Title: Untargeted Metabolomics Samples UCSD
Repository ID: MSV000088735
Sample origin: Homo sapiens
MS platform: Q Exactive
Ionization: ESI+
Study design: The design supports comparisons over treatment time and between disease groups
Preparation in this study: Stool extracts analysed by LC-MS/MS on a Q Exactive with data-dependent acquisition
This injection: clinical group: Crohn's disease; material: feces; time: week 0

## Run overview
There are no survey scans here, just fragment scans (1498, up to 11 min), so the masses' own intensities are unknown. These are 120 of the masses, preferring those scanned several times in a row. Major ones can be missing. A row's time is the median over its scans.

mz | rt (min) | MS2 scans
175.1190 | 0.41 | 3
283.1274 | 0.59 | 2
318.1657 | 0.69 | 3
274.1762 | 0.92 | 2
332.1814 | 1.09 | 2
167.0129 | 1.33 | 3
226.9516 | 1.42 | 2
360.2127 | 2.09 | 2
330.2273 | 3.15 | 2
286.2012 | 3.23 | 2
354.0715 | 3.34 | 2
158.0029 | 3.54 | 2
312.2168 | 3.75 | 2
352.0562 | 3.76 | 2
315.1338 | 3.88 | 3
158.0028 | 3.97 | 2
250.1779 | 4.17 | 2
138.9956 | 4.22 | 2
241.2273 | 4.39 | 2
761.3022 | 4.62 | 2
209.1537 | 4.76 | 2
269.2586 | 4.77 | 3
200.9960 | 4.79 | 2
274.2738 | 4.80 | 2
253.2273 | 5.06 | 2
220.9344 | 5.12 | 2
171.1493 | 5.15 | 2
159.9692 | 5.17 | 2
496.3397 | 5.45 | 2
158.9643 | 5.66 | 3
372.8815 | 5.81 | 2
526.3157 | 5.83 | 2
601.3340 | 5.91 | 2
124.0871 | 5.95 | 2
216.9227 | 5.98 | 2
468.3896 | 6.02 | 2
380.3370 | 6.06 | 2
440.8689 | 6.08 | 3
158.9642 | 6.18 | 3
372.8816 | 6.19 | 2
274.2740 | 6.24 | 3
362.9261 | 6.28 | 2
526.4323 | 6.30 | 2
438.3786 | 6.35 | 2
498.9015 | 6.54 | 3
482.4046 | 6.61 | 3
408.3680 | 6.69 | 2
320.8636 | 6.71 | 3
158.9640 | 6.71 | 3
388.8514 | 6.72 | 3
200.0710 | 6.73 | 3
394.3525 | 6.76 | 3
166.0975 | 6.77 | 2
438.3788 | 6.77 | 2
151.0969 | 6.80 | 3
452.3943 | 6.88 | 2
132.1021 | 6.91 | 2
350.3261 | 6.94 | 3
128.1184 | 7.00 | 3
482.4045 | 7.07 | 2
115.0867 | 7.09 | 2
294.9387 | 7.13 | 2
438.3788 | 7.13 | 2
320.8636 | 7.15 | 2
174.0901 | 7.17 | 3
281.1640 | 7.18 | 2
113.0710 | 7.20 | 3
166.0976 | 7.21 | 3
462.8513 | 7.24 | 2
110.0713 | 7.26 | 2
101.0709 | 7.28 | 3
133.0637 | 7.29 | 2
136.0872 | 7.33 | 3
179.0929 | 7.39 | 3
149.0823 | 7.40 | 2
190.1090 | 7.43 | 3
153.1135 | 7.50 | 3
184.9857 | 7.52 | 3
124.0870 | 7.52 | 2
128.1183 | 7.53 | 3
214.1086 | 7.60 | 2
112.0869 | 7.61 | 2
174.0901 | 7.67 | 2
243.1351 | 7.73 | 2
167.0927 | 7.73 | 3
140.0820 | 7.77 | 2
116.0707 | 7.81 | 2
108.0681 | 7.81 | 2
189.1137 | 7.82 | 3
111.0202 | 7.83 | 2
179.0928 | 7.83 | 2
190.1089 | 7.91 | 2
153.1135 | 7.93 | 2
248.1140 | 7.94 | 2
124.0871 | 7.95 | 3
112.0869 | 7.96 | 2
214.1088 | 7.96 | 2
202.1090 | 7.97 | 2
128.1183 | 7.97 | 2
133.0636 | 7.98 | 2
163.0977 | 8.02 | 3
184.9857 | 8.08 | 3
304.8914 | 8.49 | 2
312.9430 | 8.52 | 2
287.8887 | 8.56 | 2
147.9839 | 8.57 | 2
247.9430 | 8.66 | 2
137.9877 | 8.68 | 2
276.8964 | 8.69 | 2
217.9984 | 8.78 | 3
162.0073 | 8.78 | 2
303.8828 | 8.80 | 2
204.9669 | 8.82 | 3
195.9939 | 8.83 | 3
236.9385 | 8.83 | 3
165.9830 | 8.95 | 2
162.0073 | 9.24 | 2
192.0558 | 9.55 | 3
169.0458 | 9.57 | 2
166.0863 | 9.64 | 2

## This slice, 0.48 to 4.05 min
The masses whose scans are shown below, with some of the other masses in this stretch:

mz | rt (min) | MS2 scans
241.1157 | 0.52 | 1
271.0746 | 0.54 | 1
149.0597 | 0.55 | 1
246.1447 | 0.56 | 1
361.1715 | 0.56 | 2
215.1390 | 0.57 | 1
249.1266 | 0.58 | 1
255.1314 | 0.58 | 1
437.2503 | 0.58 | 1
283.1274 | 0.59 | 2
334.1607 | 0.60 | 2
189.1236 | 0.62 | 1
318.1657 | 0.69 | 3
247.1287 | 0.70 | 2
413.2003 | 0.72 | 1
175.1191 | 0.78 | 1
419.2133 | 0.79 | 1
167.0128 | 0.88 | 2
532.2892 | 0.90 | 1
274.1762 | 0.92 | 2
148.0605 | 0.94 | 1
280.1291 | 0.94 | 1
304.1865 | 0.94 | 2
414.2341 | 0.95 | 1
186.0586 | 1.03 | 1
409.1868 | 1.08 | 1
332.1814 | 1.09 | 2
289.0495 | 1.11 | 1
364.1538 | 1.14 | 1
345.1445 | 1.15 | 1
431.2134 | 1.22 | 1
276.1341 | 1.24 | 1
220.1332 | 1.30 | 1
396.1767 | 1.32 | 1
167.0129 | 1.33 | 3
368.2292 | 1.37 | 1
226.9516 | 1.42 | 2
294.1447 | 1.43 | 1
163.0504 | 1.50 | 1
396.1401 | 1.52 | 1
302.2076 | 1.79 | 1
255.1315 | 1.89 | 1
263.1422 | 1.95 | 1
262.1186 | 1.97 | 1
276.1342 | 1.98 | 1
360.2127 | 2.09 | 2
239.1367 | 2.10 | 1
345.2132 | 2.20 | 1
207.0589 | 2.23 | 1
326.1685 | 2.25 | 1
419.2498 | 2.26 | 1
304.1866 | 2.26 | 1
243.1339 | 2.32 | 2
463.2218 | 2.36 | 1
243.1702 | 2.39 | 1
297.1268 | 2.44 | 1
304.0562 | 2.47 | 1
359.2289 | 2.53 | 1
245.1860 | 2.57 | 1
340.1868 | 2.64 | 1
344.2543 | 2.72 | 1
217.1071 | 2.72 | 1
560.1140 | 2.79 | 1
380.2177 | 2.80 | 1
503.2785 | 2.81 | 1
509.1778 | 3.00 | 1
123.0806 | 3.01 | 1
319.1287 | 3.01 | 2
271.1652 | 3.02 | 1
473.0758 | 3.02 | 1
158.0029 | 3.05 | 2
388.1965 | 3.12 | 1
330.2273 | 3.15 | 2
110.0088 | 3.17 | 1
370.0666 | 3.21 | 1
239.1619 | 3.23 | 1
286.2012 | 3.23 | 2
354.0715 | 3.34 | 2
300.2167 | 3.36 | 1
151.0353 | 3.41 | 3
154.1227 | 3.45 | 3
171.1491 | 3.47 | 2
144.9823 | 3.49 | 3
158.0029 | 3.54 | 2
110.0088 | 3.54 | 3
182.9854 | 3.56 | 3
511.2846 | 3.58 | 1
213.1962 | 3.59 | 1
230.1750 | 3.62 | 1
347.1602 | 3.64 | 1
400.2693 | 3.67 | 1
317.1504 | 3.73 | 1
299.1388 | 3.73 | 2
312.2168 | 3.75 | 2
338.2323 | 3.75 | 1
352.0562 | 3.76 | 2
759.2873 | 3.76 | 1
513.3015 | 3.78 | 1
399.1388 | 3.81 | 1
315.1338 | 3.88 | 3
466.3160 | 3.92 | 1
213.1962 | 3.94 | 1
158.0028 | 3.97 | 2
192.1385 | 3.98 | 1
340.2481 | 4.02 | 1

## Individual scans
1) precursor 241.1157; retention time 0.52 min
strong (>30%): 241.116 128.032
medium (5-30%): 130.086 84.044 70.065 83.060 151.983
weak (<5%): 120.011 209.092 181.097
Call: Likely formula C9H18N2O4 ([M+Na]+, ion C9H18N2NaO4+). Likely class: Carboxylic acids and derivatives.
Peak formulas, by exact mass:
  70.065 = C4H8N+
  83.060 = C4H7N2+
  84.044 = C4H6NO+
  128.032 = C3H7NNaO3+
  130.086 = C6H12NO2+
  241.116 = C9H18N2NaO4+ precursor

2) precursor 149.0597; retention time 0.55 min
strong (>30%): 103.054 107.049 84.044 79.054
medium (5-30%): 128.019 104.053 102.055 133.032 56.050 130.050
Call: Likely formula C9H8O2 ([M+H]+, ion C9H9O2+).
Peak formulas, by exact mass:
  79.054 = C6H7+ (loss of C3H2O2)
  103.054 = C8H7+ (loss of CH2O2)
  107.049 = C7H7O+ (loss of C2H2O)

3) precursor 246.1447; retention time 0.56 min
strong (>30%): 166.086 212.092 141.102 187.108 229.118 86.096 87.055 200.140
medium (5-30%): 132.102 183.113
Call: Likely formula C10H19N3O4 ([M+H]+, ion C10H20N3O4+). Likely class: Carboxylic acids and derivatives.
Ranked candidates for C10H19N3O4 [M+H]+:
  Asparaginyl-Isoleucine, CCC(C)C(NC(=O)C(N)CC(N)=O)C(=O)O 0.18
  Asn-Leu, CC(C)CC(NC(=O)C(N)CC(N)=O)C(=O)O 0.04
  none of these 0.78
Peak formulas, by exact mass:
  86.096 = C5H12N+
  87.055 = C3H7N2O+
  132.102 = C6H14NO2+
  141.102 = C7H13N2O+
  166.086 = C9H12NO2+
  183.113 = C9H15N2O2+ (loss of CH5NO2)
  187.108 = C8H15N2O3+ (loss of C2H5NO)
  200.140 = C9H18N3O2+ (loss of CH2O2)
  229.118 = C10H17N2O4+ (loss of NH3)

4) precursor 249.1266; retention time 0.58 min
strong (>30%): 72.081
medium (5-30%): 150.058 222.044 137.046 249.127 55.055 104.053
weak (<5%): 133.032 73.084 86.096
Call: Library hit: CSCCC(NC(=O)C(N)C(C)C)C(=O)O; C10H20N2O3S; [M+H]+. Compound class: Organic acids and derivatives / Carboxylic acids and derivatives.
Peak formulas, by exact mass:
  55.055 = C4H7+
  72.081 = C4H10N+ valine immonium
  86.096 = C5H12N+
  104.053 = C4H10NS+
  133.032 = C5H9O2S+ (piece *C(CCSC)C(=O)O)
  150.058 = C5H12NO2S+ (piece *NC(CCSC)C(=O)O)
  249.127 = C10H21N2O3S+ precursor

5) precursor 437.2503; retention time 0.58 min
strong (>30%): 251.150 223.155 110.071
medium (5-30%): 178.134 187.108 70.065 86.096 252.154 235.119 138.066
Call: Likely formula C20H32N6O5 ([M+H]+, ion C20H33N6O5+). Likely class: Polypeptides.
Ranked candidates for C20H32N6O5 [M+H]+:
  CCC(C)C(NC(=O)C(N)Cc1cnc[nH]1)C(=O)N1CCCC1C(=O)NC(C)C(=O)O (in silico) 0.09
  CC(C)CC(NC(=O)C(N)Cc1cnc[nH]1)C(=O)N1CCCC1C(=O)NC(C)C(=O)O (in silico) 0.04
  none of these 0.87
Peak formulas, by exact mass:
  70.065 = C4H8N+
  86.096 = C5H12N+
  110.071 = C5H8N3+
  138.066 = C6H8N3O+
  178.134 = C10H16N3+
  187.108 = C8H15N2O3+
  223.155 = C11H19N4O+
  235.119 = C11H15N4O2+
  251.150 = C12H19N4O2+

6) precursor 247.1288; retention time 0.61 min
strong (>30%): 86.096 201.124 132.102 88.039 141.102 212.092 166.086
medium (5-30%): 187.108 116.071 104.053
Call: [M+H]+ of aspartylleucine (C10H18N2O5); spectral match. CC(C)CC(NC(=O)C(N)CC(=O)O)C(=O)O A positional isomer or stereoisomer could give the same spectrum. (Organic acids and derivatives / Carboxylic acids and derivatives).
Peak formulas, by exact mass:
  86.096 = C5H12N+
  88.039 = C3H6NO2+
  116.071 = C5H10NO2+
  132.102 = C6H14NO2+
  141.102 = C7H13N2O+
  166.086 = C9H12NO2+
  187.108 = C8H15N2O3+ (loss of C2H4O2)
  201.124 = C9H17N2O3+ (loss of CH2O2)
  212.092 = C10H14NO4+ (loss of H2O + NH3)

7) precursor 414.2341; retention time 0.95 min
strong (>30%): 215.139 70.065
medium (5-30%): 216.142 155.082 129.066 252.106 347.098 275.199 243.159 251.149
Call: Likely formula C18H31N5O6 ([M+H]+, ion C18H32N5O6+).
Peak formulas, by exact mass:
  70.065 = C4H8N+
  129.066 = C5H9N2O2+
  155.082 = C7H11N2O2+
  215.139 = C10H19N2O3+
  243.159 = C13H23O4+
  251.149 = C11H23O6+

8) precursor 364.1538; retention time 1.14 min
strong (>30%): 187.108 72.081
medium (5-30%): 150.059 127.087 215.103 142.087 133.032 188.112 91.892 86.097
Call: Tentatively Asp-Val-Met, CSCCC(NC(=O)C(NC(=O)C(N)CC(=O)O)C(C)C)C(=O)O or a related isomer (C14H25N3O6S, [M+H]+). Likely class: Polypeptides.
Peak formulas, by exact mass:
  72.081 = C4H10N+
  86.097 = C5H12N+
  127.087 = C6H11N2O+
  133.032 = C5H9O2S+
  142.087 = C7H12NO2+
  150.059 = C5H12NO2S+
  187.108 = C8H15N2O3+
  215.103 = C9H15N2O4+

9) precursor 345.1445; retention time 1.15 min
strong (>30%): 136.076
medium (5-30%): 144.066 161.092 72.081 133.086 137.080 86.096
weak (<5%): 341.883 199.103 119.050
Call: Likely Tyr-Tyr, NC(Cc1ccc(O)cc1)C(=O)NC(Cc1ccc(O)cc1)C(=O)O or a close isomer (C18H20N2O5, [M+H]+). Likely class: Carboxylic acids and derivatives.
Peak formulas, by exact mass:
  72.081 = C4H10N+
  86.096 = C5H12N+
  119.050 = C8H7O+
  136.076 = C8H10NO+
  144.066 = C6H10NO3+
  161.092 = C6H13N2O3+

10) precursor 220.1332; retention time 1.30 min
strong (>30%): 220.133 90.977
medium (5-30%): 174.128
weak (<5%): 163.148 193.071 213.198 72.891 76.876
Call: The ion is C13H18NO2+. This scan alone may not settle the call.

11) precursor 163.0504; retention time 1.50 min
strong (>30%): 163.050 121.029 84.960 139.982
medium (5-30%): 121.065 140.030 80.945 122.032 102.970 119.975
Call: Tentatively Fenadiazole, Oc1ccccc1-c1nnco1 (C8H6N2O2, [M+H]+).

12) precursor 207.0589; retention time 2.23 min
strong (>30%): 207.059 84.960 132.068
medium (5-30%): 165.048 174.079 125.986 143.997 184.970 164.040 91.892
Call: Reads as calcium adduct ion (CaC4H15N4OS+).

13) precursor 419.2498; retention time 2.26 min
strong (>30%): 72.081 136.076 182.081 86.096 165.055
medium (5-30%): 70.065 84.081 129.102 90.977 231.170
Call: Likely formula C18H34N4O7 ([M+H]+, ion C18H35N4O7+). This scan alone may not settle the call.
Ranked candidates for C18H34N4O7 [M+H]+:
  CC(C)CC(NC(=O)C(CO)NC(=O)C(NC(=O)C(N)C(C)C)C(C)O)C(=O)O (in silico) 0.07
  CCC(C)C(NC(=O)C(CO)NC(=O)C(NC(=O)C(N)C(C)C)C(C)O)C(=O)O (in silico) 0.04
  none of these 0.89
Peak formulas, by exact mass:
  70.065 = C4H8N+
  72.081 = C4H10N+
  84.081 = C5H10N+
  86.096 = C5H12N+
  129.102 = C6H13N2O+
  136.076 = C8H10NO+
  165.055 = C9H9O3+
  182.081 = C9H12NO3+
  231.170 = C11H23N2O3+

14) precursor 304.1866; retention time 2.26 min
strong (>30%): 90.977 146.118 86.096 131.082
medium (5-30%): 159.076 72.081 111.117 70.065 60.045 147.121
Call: Likely formula C13H25N3O5 ([M+H]+, ion C13H26N3O5+). Likely class: Polypeptides.
Peak formulas, by exact mass:
  60.045 = C2H6NO+
  70.065 = C4H8N+
  72.081 = C4H10N+
  86.096 = C5H12N+
  111.117 = C8H15+
  131.082 = C5H11N2O2+
  146.118 = C7H16NO2+
  159.076 = C6H11N2O3+

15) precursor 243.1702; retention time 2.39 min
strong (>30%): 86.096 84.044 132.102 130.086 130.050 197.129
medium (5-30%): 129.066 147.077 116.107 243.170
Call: Ion formula probably C12H23N2O3+.
Peak formulas, by exact mass:
  84.044 = C4H6NO+
  86.096 = C5H12N+
  116.107 = C6H14NO+
  129.066 = C5H9N2O2+
  130.050 = C5H8NO3+
  130.086 = C6H12NO2+
  132.102 = C6H14NO2+
  147.077 = C5H11N2O3+ (loss of C7H12)
  197.129 = C10H17N2O2+ (loss of C2H6O)
  243.170 = C12H23N2O3+ precursor

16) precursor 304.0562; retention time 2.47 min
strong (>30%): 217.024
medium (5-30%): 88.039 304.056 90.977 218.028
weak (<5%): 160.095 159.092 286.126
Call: Fragments with one fitting formula: 88.039 C3H6NO2+. Formula candidates: C13H10N3O6+, score 0.95. Top candidate: [M+H]+ of C13H9N3O6. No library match.

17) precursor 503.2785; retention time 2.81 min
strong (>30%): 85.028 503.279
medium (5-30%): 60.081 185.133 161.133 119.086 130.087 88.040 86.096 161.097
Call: Fragments with one fitting formula: 161.133 C12H17+, 130.087 C6H12NO2+, 119.086 C9H11+, 88.040 C3H6NO2+, 86.096 C5H12N+, 85.028 C4H5O2+, 60.081 C3H10N+. Commonly read as 85.028 (the acylcarnitine marker), though other structures fit. Formula candidates: C24H43N2O7S+, score 0.25. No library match.

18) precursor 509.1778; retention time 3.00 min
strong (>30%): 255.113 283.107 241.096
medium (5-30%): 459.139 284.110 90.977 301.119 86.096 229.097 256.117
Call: Fragments with one fitting formula: 86.096 C5H12N+. No confident formula. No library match.

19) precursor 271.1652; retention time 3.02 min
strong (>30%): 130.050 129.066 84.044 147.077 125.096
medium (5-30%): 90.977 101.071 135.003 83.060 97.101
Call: Probably FA 8:1 amide of glutamine, C13H22N2O4, as [M+H]+.
Peak formulas, by exact mass:
  83.060 = C4H7N2+
  84.044 = C4H6NO+
  97.101 = C7H13+
  101.071 = C4H9N2O+
  125.096 = C8H13O+
  129.066 = C5H9N2O2+
  130.050 = C5H8NO3+
  147.077 = C5H11N2O3+

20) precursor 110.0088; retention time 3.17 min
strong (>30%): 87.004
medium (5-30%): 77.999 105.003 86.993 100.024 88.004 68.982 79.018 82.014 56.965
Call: Reads as magnesium adduct ion (MgC3H4NO2+).

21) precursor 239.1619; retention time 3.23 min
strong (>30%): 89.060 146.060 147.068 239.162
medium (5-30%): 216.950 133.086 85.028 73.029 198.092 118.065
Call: Fragments with one fitting formula: 133.086 C6H13O3+, 89.060 C4H9O2+, 73.029 C3H5O2+. Commonly read as 133.086 (polyethylene glycol unit), 89.060 (polyethylene glycol unit), though other structures fit. No confident formula. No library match.

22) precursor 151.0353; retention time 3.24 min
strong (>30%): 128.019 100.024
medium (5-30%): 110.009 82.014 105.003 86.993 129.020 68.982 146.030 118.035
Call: Reads as magnesium adduct ion (MgC5H7N2O2+).

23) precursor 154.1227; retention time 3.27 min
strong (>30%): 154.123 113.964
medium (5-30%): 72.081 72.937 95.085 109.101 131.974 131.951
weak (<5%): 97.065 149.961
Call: Ion formula probably C9H16NO+.

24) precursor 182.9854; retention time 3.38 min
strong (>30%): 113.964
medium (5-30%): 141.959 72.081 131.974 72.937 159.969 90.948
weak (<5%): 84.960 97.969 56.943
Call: Reads as inorganic or metal-containing ion.

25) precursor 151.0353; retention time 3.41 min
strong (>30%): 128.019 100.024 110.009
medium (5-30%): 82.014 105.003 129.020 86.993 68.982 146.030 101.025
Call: Reads as magnesium adduct ion (MgC5H7N2O2+).

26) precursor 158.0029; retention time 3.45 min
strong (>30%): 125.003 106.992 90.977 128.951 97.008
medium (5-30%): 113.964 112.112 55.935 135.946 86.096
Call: No confident formula. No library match.

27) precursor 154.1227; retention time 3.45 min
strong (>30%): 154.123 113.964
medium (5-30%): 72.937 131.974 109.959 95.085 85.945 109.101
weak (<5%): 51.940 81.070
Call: Reads as inorganic or metal-containing ion.

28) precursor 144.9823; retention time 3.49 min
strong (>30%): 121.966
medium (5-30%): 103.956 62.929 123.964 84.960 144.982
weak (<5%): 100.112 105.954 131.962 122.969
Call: Reads as inorganic or metal-containing ion.

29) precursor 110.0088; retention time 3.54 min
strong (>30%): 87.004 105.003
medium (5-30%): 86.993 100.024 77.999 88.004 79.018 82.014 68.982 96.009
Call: Reads as magnesium adduct ion (MgC3H4NO2+).

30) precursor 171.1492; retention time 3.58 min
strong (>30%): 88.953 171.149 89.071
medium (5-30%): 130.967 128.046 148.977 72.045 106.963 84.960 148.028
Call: Ion formula probably C9H19N2O+. Some main peaks are unassigned, so the spectrum may be mixed.

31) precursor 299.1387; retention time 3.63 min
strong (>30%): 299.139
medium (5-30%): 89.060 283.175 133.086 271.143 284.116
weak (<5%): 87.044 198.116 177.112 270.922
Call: Ion formula probably C17H19N2O3+.
Peak formulas, by exact mass:
  87.044 = C4H7O2+
  198.116 = C13H14N2+•
  271.143 = C16H19N2O2+ (loss of CO)
  284.116 = C16H16N2O3+•
  299.139 = C17H19N2O3+ precursor

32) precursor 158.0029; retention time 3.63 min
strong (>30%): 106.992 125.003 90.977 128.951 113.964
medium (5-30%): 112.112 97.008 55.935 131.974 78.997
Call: No confident formula. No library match.

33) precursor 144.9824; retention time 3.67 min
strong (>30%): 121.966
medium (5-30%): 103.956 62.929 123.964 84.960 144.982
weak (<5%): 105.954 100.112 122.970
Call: Reads as inorganic or metal-containing ion.

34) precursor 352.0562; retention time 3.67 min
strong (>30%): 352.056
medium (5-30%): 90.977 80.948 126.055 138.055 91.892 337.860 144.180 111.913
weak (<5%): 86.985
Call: Fragments with one fitting formula: 138.055 C7H8NO2+, 126.055 C6H8NO2+. No confident formula. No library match.

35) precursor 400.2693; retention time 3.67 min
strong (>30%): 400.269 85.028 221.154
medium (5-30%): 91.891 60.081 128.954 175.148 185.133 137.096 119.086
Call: [M+H]+ of CAR 14:2;O2, C21H37NO6 (rule-based lipid annotation).
Peak formulas, by exact mass:
  60.081 = C3H10N+
  85.028 = C4H5O2+
  119.086 = C9H11+
  137.096 = C9H13O+
  175.148 = C13H19+
  185.133 = C14H17+
  221.154 = C14H21O2+
  400.269 = C21H38NO6+ precursor

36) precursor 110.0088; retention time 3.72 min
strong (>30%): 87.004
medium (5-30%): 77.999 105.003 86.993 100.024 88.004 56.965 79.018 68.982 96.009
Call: Reads as magnesium adduct ion (MgC3H4NO2+).

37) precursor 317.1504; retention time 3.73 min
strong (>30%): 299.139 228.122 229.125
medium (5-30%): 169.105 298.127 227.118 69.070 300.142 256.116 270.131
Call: Ion formula probably C17H21N2O4+. This scan alone may not settle the call.

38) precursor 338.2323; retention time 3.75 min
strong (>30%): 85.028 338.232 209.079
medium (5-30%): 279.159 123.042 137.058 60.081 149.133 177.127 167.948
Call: Level 3: CAR 12:3 | C19H31NO4 | [M+H]+.
Peak formulas, by exact mass:
  60.081 = C3H10N+
  85.028 = C4H5O2+
  149.133 = C11H17+
  177.127 = C12H17O+
  279.159 = C16H23O4+ (loss of C3H9N)
  338.232 = C19H32NO4+ precursor

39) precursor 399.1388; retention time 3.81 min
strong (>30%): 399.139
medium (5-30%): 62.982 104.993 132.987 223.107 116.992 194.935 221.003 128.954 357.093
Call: Losses from the precursor: C3H6 to 357.093, C6H8O6 to 223.107. No confident formula. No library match.

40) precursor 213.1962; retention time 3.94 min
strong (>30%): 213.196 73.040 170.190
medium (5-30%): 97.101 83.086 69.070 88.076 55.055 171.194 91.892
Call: Likely formula C12H24N2O ([M+H]+, ion C12H25N2O+).
Ranked candidates for C12H24N2O [M+H]+:
  C=CCCCCCCCCCNC(N)=O (in silico) 0.20
  5-nonyl-4,5-dihydro-1,3-oxazol-2-amine, CCCCCCCCCC1CN=C(N)O1 0.05
  none of these 0.75
Peak formulas, by exact mass:
  55.055 = C4H7+
  69.070 = C5H9+
  73.040 = C2H5N2O+
  83.086 = C6H11+
  88.076 = C4H10NO+
  97.101 = C7H13+
  170.190 = C11H24N+ (loss of HNCO)
  213.196 = C12H25N2O+ precursor

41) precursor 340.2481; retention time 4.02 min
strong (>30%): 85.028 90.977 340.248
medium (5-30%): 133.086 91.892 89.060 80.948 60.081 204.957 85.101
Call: Ion formula probably C19H34NO4+. Likely class: Fatty Acyls.
Peak formulas, by exact mass:
  60.081 = C3H10N+
  85.028 = C4H5O2+
  85.101 = C6H13+
  340.248 = C19H34NO4+ precursor

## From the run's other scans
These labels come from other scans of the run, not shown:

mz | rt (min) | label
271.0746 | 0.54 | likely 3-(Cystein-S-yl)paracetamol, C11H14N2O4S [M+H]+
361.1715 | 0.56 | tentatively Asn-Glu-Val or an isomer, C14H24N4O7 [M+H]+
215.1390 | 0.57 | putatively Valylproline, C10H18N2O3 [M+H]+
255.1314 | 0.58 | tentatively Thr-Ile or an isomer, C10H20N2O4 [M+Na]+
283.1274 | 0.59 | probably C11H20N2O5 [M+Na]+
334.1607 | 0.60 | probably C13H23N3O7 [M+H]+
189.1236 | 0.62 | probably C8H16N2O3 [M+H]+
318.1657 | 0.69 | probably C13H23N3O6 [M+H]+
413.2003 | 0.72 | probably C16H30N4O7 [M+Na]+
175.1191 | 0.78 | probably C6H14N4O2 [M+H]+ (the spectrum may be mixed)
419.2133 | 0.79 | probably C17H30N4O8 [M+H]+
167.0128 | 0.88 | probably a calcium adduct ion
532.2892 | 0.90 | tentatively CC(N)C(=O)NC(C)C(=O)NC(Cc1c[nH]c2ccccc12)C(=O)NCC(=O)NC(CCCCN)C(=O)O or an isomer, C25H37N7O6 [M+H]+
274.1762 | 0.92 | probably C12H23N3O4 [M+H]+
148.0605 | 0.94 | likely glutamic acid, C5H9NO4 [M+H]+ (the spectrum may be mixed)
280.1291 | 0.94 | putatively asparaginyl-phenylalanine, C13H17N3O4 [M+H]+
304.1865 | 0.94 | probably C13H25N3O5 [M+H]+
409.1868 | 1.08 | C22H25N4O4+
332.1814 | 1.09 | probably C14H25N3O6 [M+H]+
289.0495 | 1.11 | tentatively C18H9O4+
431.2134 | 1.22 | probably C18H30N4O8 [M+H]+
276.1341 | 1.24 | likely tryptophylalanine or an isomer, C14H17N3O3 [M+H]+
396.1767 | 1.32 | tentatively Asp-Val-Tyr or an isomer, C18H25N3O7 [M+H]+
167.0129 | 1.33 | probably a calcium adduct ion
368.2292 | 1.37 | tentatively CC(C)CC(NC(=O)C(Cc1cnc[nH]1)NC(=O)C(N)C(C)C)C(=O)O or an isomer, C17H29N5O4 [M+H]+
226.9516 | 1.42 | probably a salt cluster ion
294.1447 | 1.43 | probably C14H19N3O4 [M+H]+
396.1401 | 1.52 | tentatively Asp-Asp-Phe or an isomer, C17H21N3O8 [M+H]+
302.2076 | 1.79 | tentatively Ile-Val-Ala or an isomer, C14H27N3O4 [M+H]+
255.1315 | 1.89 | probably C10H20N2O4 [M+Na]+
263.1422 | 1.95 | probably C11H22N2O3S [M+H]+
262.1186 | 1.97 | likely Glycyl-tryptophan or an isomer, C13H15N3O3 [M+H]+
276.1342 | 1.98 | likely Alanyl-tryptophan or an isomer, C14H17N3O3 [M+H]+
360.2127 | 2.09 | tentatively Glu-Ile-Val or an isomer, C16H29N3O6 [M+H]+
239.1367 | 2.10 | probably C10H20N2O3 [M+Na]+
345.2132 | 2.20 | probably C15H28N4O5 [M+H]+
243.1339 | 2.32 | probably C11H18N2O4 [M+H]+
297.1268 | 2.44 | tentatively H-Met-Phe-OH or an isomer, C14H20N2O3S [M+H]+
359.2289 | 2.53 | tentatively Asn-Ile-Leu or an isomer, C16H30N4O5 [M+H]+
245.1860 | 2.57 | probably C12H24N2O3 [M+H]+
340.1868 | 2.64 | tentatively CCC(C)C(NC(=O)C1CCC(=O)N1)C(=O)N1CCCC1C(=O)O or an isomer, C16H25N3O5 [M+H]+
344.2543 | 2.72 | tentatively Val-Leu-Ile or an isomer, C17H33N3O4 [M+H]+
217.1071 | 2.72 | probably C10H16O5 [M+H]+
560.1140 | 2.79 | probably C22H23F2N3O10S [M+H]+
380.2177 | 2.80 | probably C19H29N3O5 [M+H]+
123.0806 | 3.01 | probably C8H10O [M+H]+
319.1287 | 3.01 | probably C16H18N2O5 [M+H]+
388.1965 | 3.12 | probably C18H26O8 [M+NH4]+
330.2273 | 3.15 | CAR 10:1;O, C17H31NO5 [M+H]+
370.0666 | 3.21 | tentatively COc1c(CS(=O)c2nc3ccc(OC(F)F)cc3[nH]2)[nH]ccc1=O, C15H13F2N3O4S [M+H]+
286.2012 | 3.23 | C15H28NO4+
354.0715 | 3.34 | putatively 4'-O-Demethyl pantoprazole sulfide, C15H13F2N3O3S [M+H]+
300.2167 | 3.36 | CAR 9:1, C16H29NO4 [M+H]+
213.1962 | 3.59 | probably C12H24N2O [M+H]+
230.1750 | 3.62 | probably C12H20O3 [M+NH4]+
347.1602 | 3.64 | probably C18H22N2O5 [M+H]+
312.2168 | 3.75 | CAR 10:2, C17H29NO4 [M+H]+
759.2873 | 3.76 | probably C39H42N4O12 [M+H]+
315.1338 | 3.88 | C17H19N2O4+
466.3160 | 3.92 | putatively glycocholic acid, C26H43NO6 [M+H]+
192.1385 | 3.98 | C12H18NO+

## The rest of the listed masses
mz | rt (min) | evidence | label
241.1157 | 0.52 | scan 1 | probably C9H18N2O4 [M+Na]+
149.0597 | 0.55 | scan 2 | probably C9H8O2 [M+H]+
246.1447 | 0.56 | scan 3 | probably C10H19N3O4 [M+H]+
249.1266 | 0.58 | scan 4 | putatively CSCCC(NC(=O)C(N)C(C)C)C(=O)O, C10H20N2O3S [M+H]+
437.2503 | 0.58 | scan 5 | probably C20H32N6O5 [M+H]+
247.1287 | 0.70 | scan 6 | putatively aspartylleucine or an isomer, C10H18N2O5 [M+H]+
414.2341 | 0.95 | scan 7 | probably C18H31N5O6 [M+H]+
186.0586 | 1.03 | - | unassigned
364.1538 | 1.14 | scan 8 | tentatively Asp-Val-Met or an isomer, C14H25N3O6S [M+H]+
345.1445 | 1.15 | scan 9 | likely Tyr-Tyr or an isomer, C18H20N2O5 [M+H]+
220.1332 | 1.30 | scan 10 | probably C13H18NO2+
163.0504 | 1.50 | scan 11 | tentatively Fenadiazole, C8H6N2O2 [M+H]+
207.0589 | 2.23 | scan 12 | probably a calcium adduct ion
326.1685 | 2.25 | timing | probably [M+Na]+ of the molecule that gives 304.1866 (C13H25N3O5)
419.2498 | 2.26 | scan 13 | probably C18H34N4O7 [M+H]+
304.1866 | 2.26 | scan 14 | probably C13H25N3O5 [M+H]+
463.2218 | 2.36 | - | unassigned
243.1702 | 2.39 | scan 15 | tentatively C12H23N2O3+
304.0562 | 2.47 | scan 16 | unassigned
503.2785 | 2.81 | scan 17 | unassigned
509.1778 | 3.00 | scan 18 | unassigned
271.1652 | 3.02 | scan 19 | likely FA 8:1 amide of glutamine, C13H22N2O4 [M+H]+
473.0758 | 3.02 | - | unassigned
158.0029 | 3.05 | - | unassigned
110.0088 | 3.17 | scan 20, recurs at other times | probably a magnesium adduct ion (perhaps background, or a peak's tail)
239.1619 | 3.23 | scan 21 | unassigned
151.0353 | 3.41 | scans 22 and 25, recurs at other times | probably a magnesium adduct ion (perhaps background, or a peak's tail)
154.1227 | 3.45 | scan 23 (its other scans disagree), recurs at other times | tentatively C9H16NO+ (perhaps background, or a peak's tail)
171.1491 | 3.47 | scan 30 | tentatively C9H19N2O+ (the spectrum may be mixed)
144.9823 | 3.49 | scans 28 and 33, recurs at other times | probably an inorganic or metal-containing ion (perhaps background, or a peak's tail)
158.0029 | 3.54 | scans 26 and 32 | unassigned
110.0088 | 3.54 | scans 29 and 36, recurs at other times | probably a magnesium adduct ion (perhaps background, or a peak's tail)
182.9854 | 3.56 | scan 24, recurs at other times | probably an inorganic or metal-containing ion (perhaps background, or a peak's tail)
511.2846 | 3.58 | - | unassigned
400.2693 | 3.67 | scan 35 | CAR 14:2;O2, C21H37NO6 [M+H]+
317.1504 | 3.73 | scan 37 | tentatively C17H21N2O4+
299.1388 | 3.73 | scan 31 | tentatively C17H19N2O3+
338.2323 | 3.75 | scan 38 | CAR 12:3, C19H31NO4 [M+H]+
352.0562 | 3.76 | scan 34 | unassigned
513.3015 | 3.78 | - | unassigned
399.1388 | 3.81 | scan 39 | unassigned
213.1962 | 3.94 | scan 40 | probably C12H24N2O [M+H]+
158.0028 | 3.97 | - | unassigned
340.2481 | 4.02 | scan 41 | tentatively C19H34NO4+

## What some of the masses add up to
- At 2.26 min, 2 masses probably come from one molecule, C13H25N3O5: 304.1866 [M+H]+ and 326.1685 [M+Na]+.